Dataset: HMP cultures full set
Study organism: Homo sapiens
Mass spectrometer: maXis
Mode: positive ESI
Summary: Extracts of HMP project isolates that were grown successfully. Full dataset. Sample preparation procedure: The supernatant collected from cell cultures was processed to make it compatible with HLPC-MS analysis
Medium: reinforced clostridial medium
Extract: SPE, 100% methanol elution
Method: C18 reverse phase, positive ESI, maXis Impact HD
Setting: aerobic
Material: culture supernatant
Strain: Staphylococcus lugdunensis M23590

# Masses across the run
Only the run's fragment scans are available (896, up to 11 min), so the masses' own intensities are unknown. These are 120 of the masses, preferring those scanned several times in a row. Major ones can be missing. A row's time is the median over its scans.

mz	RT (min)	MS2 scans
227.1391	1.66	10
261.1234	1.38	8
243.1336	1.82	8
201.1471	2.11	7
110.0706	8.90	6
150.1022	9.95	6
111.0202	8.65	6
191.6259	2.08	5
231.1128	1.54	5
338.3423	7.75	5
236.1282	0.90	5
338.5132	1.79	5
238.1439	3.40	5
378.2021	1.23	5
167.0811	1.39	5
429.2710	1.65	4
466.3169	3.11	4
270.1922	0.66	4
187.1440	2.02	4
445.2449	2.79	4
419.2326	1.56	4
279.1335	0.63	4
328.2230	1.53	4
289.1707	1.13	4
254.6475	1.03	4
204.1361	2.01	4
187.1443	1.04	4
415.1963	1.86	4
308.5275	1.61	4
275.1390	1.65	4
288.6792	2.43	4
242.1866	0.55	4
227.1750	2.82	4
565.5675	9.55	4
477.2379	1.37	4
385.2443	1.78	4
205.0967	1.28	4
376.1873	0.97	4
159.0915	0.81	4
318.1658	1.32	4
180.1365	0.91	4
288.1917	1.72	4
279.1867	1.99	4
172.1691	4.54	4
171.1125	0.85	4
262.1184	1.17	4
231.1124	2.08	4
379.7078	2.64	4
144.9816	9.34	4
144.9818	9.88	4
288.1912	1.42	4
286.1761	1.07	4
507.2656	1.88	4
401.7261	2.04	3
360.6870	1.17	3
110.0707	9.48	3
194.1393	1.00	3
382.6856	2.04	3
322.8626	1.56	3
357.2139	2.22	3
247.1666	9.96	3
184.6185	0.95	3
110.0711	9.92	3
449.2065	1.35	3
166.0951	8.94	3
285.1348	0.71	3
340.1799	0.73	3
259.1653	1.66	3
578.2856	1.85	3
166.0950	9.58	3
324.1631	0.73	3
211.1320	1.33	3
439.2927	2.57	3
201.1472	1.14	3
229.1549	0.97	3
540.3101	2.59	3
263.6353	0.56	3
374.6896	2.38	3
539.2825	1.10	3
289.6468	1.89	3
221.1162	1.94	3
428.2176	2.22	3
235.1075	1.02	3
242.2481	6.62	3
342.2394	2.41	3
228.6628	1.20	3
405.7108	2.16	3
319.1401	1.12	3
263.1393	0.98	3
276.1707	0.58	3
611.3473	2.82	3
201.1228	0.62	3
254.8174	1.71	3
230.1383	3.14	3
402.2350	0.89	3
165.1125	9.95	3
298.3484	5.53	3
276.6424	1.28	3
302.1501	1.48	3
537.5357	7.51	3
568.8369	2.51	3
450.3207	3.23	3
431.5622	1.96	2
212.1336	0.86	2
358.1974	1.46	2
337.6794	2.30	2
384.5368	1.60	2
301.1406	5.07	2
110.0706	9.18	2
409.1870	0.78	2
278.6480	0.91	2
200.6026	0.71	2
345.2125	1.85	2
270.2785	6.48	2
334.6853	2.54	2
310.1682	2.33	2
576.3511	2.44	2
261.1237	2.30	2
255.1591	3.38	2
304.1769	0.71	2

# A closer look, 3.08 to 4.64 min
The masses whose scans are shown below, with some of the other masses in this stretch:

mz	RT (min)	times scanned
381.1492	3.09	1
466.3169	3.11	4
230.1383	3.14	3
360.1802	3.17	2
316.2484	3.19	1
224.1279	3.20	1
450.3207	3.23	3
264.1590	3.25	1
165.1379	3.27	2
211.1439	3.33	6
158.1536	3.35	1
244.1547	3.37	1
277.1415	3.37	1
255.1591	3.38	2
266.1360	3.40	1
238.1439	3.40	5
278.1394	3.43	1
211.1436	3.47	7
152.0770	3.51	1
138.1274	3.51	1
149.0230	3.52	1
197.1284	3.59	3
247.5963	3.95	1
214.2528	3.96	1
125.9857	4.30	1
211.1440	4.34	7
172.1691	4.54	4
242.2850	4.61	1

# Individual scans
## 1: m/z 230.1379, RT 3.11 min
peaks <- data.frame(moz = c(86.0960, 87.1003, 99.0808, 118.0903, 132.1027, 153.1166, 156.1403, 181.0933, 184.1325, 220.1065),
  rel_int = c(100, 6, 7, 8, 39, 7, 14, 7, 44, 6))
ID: Likely formula C11H19NO4 ([M+H]+, ion C11H20NO4+). Likely class: Carboxylic acids and derivatives.
Assigned peaks:
  86.0960: C5H12N+
  99.0808: C6H11O+
  132.1027: C6H14NO2+ (loss of C5H6O2)
  184.1325: C10H18NO2+ (loss of CH2O2)

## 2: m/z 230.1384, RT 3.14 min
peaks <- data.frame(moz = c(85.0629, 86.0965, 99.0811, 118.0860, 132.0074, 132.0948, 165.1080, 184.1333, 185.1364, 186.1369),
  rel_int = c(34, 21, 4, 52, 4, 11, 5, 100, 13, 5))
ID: Likely formula C11H19NO4 ([M+H]+, ion C11H20NO4+). Likely class: Carboxylic acids and derivatives. This scan alone may not settle the call.
Assigned peaks:
  86.0965: C5H12N+
  99.0811: C6H11O+
  118.0860: C5H12NO2+
  184.1333: C10H18NO2+ (loss of CH2O2)

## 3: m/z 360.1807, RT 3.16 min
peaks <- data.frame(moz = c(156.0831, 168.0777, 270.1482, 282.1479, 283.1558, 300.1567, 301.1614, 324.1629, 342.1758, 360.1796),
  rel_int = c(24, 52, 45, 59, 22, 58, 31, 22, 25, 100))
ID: Likely formula C20H25NO5 ([M+H]+, ion C20H26NO5+).
Structure candidates for C20H25NO5 [M+H]+, most likely first:
  CCC(C)C=C(C)C=Cc1cc2c(cn1)C(=O)C(C)(O)C2(O)C(=O)OC: 0.20
  C=CCCC12c3cc(OC)c(OC)cc3CCN1C(=O)CC2OC(C)=O: 0.03
  COCC(=O)N(c1c(C)c(C)cc2ccccc12)C(CCO)C(=O)OC: 0.03
  something else: 0.74
Assigned peaks:
  168.0777: C9H12O3+•
  270.1482: C17H20NO2+ (loss of C3H6O3)
  282.1479: C18H20NO2+ (loss of C2H6O3)
  283.1558: C18H21NO2+•
  300.1567: C18H22NO3+ (loss of C2H4O2)
  360.1796: precursor

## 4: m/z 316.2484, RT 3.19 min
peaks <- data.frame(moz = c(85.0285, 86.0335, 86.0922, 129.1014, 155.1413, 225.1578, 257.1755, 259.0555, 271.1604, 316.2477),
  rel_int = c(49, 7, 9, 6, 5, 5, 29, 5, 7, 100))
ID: Composition C17H34NO4+; not identified further. Likely class: Fatty Acyls.
Assigned peaks:
  85.0285: C4H5O2+
  257.1755: C14H25O4+ (loss of C3H9N)
  316.2477: precursor

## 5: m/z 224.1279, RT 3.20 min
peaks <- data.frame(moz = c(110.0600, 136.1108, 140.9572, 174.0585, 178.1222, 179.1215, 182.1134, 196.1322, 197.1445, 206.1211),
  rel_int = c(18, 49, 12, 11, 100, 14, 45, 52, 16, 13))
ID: Composition C12H18NO3+; not identified further.
Assigned peaks:
  110.0600: C6H8NO+
  136.1108: C9H14N+ (loss of C3H4O3)
  178.1222: C11H16NO+ (loss of CH2O2)
  196.1322: C11H18NO2+ (loss of CO)

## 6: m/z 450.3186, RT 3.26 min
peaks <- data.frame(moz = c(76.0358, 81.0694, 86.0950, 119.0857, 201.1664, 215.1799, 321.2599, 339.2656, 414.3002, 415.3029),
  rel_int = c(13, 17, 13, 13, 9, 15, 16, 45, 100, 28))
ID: [M+H]+ of C26H43NO5; best candidate, uncertain: glycodeoxycholic acid, CC(CCC(=O)NCC(=O)O)C1CCC2C3CCC4CC(O)CCC4(C)C3CC(O)C12C. Likely class: Steroids and steroid derivatives.
Structure candidates for C26H43NO5 [M+H]+, most likely first:
  glycodeoxycholic acid, CC(CCC(=O)NCC(=O)O)C1CCC2C3CCC4CC(O)CCC4(C)C3CC(O)C12C: 0.57
  something else: 0.43
Assigned peaks:
  81.0694: C6H9+
  86.0950: C5H12N+
  119.0857: C9H11+
  215.1799: C16H23+
  339.2656: C24H35O+
  414.3002: C26H40NO3+ (loss of 2 H2O)

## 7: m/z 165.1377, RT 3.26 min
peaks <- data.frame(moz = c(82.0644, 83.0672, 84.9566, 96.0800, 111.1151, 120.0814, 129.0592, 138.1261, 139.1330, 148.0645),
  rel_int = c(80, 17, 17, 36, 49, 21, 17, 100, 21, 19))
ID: Tentative composition C10H17N2+. This scan alone may not settle the call.
Structure candidates for C10H16N2 [M+H]+, most likely first:
  2,2,5,5-tetramethylhexanedinitrile, CC(C)(C#N)CCC(C)(C)C#N: 0.08
  2,5-diisocyano-2,5-dimethylhexane, [C-]#[N+]C(C)(C)CCC(C)(C)[N+]#[C-]: 0.06
  something else: 0.86
Assigned peaks:
  82.0644: C5H8N+ (loss of C5H9N)
  96.0800: C6H10N+ (loss of C4H7N)
  138.1261: C9H16N+ (loss of HCN)

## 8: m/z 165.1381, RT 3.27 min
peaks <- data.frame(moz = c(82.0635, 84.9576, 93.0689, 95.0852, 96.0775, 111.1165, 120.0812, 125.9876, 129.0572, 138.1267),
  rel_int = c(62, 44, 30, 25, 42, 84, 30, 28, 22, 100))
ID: Composition C10H17N2+; not identified further. This scan alone may not settle the call. Some main peaks are unassigned, so the spectrum may be mixed.

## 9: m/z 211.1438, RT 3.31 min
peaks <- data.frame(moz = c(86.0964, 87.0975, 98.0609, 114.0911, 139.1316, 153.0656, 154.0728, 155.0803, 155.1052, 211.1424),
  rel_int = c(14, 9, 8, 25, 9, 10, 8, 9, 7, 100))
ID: Tentatively Cyclo(proline-leucine), CC(C)CC1NC(=O)C2CCCN2C1=O or a related isomer (C11H18N2O2, [M+H]+). Likely class: Carboxylic acids and derivatives.
Structure candidates for C11H18N2O2 [M+H]+, most likely first:
  Cyclo(proline-leucine), CC(C)CC1NC(=O)C2CCCN2C1=O: 0.43
  something else: 0.57
Assigned peaks:
  86.0964: C5H12N+
  98.0609: C5H8NO+
  114.0911: C6H12NO+ (loss of C5H7NO)
  153.0656: C7H9N2O2+ (loss of C4H10)
  154.0728: C7H10N2O2+•
  155.0803: C7H11N2O2+ (loss of C4H8)
  155.1052: C9H15O2+ (loss of C2H4N2)
  211.1424: precursor

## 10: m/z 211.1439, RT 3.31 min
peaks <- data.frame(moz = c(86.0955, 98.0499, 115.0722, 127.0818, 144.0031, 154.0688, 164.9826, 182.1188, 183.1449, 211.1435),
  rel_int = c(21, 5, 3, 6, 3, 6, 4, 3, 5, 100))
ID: Likely formula C11H18N2O2 ([M+H]+, ion C11H19N2O2+).

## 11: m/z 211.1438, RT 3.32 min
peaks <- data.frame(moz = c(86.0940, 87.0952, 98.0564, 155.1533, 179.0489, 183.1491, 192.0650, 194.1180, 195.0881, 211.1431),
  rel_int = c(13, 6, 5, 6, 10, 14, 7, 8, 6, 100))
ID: Likely formula C11H18N2O2 ([M+H]+, ion C11H19N2O2+).

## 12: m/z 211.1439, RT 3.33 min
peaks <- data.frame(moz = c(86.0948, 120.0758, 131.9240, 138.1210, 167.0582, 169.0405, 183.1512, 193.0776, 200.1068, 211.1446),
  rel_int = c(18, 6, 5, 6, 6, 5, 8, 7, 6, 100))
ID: Likely formula C11H18N2O2 ([M+H]+, ion C11H19N2O2+).

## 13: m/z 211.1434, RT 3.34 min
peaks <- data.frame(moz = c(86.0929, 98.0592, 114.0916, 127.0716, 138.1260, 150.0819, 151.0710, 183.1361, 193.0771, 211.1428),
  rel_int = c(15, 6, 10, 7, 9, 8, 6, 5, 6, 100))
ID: Tentative composition C11H19N2O2+.

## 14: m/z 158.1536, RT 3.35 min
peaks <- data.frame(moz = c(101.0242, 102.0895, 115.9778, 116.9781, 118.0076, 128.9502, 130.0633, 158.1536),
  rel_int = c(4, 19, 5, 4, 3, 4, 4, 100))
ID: Composition C9H20NO+; not identified further. This scan alone may not settle the call.

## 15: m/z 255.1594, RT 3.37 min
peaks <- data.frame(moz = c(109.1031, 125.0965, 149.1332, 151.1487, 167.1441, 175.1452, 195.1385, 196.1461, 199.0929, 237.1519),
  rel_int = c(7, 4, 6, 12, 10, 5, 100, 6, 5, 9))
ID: Likely formula C14H22O4 ([M+H]+, ion C14H23O4+).
Assigned peaks:
  125.0965: C8H13O+
  149.1332: C11H17+
  151.1487: C11H19+
  195.1385: C12H19O2+ (loss of C2H4O2)

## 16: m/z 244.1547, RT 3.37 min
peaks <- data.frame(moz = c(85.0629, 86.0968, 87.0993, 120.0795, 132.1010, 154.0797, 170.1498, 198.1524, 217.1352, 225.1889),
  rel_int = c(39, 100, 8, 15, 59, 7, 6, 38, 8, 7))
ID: Composition C12H22NO4+; not identified further. Likely class: Carboxylic acids and derivatives. This scan alone may not settle the call.
Assigned peaks:
  86.0968: C5H12N+
  132.1010: C6H14NO2+

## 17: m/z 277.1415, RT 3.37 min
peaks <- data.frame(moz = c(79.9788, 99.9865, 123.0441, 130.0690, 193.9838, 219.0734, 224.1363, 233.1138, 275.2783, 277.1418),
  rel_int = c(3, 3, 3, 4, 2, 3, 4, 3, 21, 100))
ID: Comes out with scan 15, and together they fit one molecule, C14H22O4, as [M+H]+ there and [M+Na]+ here. So this ion is probably C14H22NaO4+.

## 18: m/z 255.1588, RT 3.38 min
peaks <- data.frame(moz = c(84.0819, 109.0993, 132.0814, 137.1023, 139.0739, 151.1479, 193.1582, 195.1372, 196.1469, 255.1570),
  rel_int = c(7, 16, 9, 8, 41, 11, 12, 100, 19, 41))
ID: Likely formula C14H22O4 ([M+H]+, ion C14H23O4+). This scan alone may not settle the call.
Assigned peaks:
  139.0739: C8H11O2+
  151.1479: C11H19+
  193.1582: C13H21O+ (loss of CH2O3)
  195.1372: C12H19O2+ (loss of C2H4O2)
  255.1570: precursor

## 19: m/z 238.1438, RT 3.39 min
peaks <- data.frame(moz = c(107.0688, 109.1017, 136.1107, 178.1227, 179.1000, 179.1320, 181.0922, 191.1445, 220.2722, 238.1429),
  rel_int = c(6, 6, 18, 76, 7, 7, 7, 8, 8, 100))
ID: Tentative composition C13H20NO3+.
Assigned peaks:
  107.0688: C4H11O3+
  109.1017: C8H13+
  136.1107: C9H14N+
  178.1227: C11H16NO+ (loss of C2H4O2)
  238.1429: precursor

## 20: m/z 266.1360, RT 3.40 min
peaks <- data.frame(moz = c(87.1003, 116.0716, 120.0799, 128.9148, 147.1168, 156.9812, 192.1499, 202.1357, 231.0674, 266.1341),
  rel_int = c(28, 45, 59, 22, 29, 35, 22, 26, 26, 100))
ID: Composition C12H21NNaO4+; not identified further. This ion alone may not settle the call.

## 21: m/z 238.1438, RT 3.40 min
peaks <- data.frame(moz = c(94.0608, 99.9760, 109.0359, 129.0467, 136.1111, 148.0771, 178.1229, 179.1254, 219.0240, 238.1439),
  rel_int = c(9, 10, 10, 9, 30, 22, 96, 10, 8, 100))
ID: Likely formula C13H19NO3 ([M+H]+, ion C13H20NO3+). This scan alone may not settle the call.
Assigned peaks:
  136.1111: C9H14N+
  178.1229: C11H16NO+ (loss of C2H4O2)
  238.1439: precursor

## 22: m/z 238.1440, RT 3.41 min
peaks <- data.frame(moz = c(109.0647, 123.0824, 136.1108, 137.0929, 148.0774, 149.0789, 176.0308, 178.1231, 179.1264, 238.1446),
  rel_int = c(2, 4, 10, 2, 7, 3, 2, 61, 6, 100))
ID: Likely formula C13H19NO3 ([M+H]+, ion C13H20NO3+). This scan alone may not settle the call.
Assigned peaks:
  136.1108: C9H14N+
  178.1231: C11H16NO+ (loss of C2H4O2)
  238.1446: precursor

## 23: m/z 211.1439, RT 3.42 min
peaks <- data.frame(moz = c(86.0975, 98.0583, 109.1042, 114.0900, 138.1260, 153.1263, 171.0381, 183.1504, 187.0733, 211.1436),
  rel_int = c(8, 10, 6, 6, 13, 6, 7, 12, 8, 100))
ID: Composition C11H19N2O2+; not identified further. This scan alone may not settle the call.

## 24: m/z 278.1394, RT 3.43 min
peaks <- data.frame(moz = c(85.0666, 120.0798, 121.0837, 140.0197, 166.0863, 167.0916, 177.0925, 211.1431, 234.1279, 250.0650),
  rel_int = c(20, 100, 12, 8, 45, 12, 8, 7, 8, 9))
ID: Likely formula C15H19NO4 ([M+H]+, ion C15H20NO4+). This scan alone may not settle the call.
Assigned peaks:
  166.0863: C9H12NO2+

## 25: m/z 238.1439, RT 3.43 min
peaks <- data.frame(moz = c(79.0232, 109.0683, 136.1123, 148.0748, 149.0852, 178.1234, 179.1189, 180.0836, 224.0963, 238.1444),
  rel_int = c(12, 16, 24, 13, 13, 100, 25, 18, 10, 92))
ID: Likely formula C13H19NO3 ([M+H]+, ion C13H20NO3+).
Assigned peaks:
  136.1123: C9H14N+
  148.0748: C9H10NO+ (loss of C4H10O2)
  178.1234: C11H16NO+ (loss of C2H4O2)
  238.1444: precursor

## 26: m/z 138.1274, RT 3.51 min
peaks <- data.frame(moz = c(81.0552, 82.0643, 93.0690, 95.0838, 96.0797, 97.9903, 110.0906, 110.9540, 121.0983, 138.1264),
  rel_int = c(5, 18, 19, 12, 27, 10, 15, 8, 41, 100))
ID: Composition C9H16N+; not identified further. This scan alone may not settle the call.

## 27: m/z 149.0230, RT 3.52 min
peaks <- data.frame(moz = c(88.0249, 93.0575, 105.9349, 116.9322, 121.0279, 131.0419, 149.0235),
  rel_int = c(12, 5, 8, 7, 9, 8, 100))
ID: Tentative composition C8H5O3+.

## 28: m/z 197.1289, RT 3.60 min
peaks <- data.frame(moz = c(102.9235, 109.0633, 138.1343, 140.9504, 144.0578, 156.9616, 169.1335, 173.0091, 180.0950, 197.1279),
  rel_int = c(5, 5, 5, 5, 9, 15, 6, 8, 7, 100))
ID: Tentative composition C10H17N2O2+. This scan alone may not settle the call.

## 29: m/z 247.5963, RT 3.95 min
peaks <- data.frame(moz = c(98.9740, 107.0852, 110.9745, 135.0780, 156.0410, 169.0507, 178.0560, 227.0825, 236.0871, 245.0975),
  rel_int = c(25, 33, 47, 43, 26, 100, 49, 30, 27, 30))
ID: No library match. No confident formula.

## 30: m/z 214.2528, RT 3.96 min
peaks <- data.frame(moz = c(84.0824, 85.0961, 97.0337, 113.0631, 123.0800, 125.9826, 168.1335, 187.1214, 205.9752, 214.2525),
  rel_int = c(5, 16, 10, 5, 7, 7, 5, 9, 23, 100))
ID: Composition C14H32N+; not identified further.

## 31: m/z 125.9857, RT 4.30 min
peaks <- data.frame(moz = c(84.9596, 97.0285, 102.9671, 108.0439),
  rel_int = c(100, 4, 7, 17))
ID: Reads as calcium adduct ion (CaC3H4NO2+).

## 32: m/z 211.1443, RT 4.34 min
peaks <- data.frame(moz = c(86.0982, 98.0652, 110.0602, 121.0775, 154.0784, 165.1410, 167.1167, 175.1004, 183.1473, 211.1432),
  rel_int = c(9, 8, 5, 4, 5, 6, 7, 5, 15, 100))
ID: Composition C11H19N2O2+; not identified further.

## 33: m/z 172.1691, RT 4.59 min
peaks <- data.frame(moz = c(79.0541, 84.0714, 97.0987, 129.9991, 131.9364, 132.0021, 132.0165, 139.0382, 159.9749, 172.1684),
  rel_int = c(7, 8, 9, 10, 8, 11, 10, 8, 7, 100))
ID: Composition C10H22NO+; not identified further. This scan alone may not settle the call.

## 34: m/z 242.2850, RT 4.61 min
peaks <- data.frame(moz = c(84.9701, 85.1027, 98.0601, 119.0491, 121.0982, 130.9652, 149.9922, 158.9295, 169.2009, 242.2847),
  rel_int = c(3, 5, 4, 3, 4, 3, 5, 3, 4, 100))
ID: Tentative composition C16H36N+.

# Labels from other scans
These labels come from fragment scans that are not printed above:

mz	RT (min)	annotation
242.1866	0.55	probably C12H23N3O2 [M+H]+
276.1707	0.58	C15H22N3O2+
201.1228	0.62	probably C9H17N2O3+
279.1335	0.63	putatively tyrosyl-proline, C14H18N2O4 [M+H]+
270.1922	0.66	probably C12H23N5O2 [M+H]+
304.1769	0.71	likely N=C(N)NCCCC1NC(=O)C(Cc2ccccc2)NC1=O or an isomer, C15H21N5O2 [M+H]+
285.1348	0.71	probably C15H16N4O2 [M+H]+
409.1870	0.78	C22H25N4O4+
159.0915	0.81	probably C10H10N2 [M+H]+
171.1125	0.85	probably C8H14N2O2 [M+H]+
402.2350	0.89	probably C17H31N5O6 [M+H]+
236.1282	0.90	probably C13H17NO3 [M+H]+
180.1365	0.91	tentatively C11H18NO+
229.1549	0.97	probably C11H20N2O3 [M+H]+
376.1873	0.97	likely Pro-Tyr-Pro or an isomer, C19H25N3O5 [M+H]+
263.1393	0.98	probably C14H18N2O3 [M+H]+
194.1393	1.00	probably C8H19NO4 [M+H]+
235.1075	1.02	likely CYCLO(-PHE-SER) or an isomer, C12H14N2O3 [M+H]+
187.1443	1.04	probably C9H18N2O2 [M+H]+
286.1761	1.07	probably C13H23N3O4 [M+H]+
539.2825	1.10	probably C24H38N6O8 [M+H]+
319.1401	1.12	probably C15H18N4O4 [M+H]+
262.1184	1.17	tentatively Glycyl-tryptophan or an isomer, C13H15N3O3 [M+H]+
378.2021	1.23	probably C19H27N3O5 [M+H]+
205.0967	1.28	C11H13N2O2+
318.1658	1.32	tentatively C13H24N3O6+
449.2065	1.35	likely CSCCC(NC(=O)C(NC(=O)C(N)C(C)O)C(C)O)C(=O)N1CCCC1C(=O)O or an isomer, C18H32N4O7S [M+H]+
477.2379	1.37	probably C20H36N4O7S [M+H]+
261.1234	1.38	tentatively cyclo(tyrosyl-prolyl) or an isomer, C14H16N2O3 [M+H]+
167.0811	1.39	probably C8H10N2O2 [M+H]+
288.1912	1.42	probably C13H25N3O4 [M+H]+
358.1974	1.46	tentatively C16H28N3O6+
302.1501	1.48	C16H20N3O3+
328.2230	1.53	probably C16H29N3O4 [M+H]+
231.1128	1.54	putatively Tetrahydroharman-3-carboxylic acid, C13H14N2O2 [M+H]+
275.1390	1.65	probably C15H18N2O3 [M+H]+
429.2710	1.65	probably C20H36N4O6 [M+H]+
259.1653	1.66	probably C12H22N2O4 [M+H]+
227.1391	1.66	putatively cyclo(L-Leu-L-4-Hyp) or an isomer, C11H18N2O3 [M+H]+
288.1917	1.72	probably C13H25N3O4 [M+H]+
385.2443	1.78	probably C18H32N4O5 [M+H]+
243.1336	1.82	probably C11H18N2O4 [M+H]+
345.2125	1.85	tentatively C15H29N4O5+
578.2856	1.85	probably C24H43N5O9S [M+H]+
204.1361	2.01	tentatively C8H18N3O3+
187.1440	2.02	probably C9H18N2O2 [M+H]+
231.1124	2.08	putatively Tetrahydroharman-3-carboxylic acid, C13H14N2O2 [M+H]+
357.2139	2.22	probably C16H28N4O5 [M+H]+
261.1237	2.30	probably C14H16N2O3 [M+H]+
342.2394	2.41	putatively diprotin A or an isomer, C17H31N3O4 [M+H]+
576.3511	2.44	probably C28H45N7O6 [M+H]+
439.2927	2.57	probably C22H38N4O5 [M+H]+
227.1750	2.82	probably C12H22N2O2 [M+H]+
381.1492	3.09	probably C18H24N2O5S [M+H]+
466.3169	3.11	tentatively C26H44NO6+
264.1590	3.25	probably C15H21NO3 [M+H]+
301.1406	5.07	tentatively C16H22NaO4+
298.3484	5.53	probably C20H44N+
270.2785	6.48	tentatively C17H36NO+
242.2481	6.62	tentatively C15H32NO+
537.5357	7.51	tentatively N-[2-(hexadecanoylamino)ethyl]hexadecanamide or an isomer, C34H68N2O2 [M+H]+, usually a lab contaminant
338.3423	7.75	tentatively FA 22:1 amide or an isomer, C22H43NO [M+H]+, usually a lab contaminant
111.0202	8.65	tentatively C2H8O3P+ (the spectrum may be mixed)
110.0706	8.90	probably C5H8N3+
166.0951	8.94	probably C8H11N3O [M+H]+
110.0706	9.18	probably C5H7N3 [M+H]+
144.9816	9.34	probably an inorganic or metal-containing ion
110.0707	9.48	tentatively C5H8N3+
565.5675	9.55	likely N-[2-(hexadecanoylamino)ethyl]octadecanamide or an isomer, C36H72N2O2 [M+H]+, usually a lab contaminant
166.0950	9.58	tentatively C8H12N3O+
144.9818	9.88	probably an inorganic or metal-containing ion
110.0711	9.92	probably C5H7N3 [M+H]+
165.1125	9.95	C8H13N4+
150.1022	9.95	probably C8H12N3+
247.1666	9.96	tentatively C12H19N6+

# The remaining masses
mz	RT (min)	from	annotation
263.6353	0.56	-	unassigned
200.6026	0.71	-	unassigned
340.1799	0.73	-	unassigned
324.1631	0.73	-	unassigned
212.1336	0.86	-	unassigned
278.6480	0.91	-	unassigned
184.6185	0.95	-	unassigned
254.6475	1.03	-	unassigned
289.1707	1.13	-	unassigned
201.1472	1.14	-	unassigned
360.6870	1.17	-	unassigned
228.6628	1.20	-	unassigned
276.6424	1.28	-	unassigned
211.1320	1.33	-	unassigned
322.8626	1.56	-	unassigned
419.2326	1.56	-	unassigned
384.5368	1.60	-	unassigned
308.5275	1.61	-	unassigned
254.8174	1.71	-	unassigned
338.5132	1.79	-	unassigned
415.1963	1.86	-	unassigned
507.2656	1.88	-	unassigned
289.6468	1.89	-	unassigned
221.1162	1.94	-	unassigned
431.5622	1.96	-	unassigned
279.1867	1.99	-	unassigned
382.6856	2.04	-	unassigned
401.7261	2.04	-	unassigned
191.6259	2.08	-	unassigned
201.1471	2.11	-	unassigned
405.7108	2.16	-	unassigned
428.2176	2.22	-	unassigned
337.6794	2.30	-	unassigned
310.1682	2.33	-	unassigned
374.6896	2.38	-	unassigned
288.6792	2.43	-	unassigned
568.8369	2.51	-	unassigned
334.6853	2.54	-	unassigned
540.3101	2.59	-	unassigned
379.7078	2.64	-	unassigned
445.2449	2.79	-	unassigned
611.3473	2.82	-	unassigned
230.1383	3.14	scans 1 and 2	probably C11H19NO4 [M+H]+
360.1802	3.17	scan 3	probably C20H25NO5 [M+H]+
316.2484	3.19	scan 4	C17H34NO4+
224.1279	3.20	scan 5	C12H18NO3+
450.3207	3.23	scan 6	tentatively glycodeoxycholic acid, C26H43NO5 [M+H]+
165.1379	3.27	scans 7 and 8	tentatively C10H17N2+
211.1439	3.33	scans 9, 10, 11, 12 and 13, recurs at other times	tentatively Cyclo(proline-leucine) or an isomer, C11H18N2O2 [M+H]+ (perhaps background, or a peak's tail)
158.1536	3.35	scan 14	probably C9H20NO+
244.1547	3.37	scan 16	probably C12H22NO4+
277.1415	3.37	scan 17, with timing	probably [M+Na]+ of the molecule that gives 255.1591 (C14H22O4)
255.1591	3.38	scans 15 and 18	probably C14H22O4 [M+H]+
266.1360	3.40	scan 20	probably C12H21NNaO4+
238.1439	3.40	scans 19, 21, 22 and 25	probably C13H19NO3 [M+H]+
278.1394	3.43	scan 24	probably C15H19NO4 [M+H]+
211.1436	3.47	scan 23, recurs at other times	probably C11H19N2O2+ (perhaps background, or a peak's tail)
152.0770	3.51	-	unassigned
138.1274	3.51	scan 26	probably C9H16N+
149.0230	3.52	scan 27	tentatively C8H5O3+
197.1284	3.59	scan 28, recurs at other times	tentatively C10H17N2O2+ (perhaps background, or a peak's tail)
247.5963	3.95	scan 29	unassigned
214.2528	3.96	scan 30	probably C14H32N+
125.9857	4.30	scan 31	probably a calcium adduct ion
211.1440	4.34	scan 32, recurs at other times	probably C11H19N2O2+ (perhaps background, or a peak's tail)
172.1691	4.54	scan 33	probably C10H22NO+
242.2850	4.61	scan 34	tentatively C16H36N+

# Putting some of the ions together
- At 3.38 min, 2 masses probably come from one molecule, C14H22O4: 255.1591 [M+H]+ and 277.1415 [M+Na]+.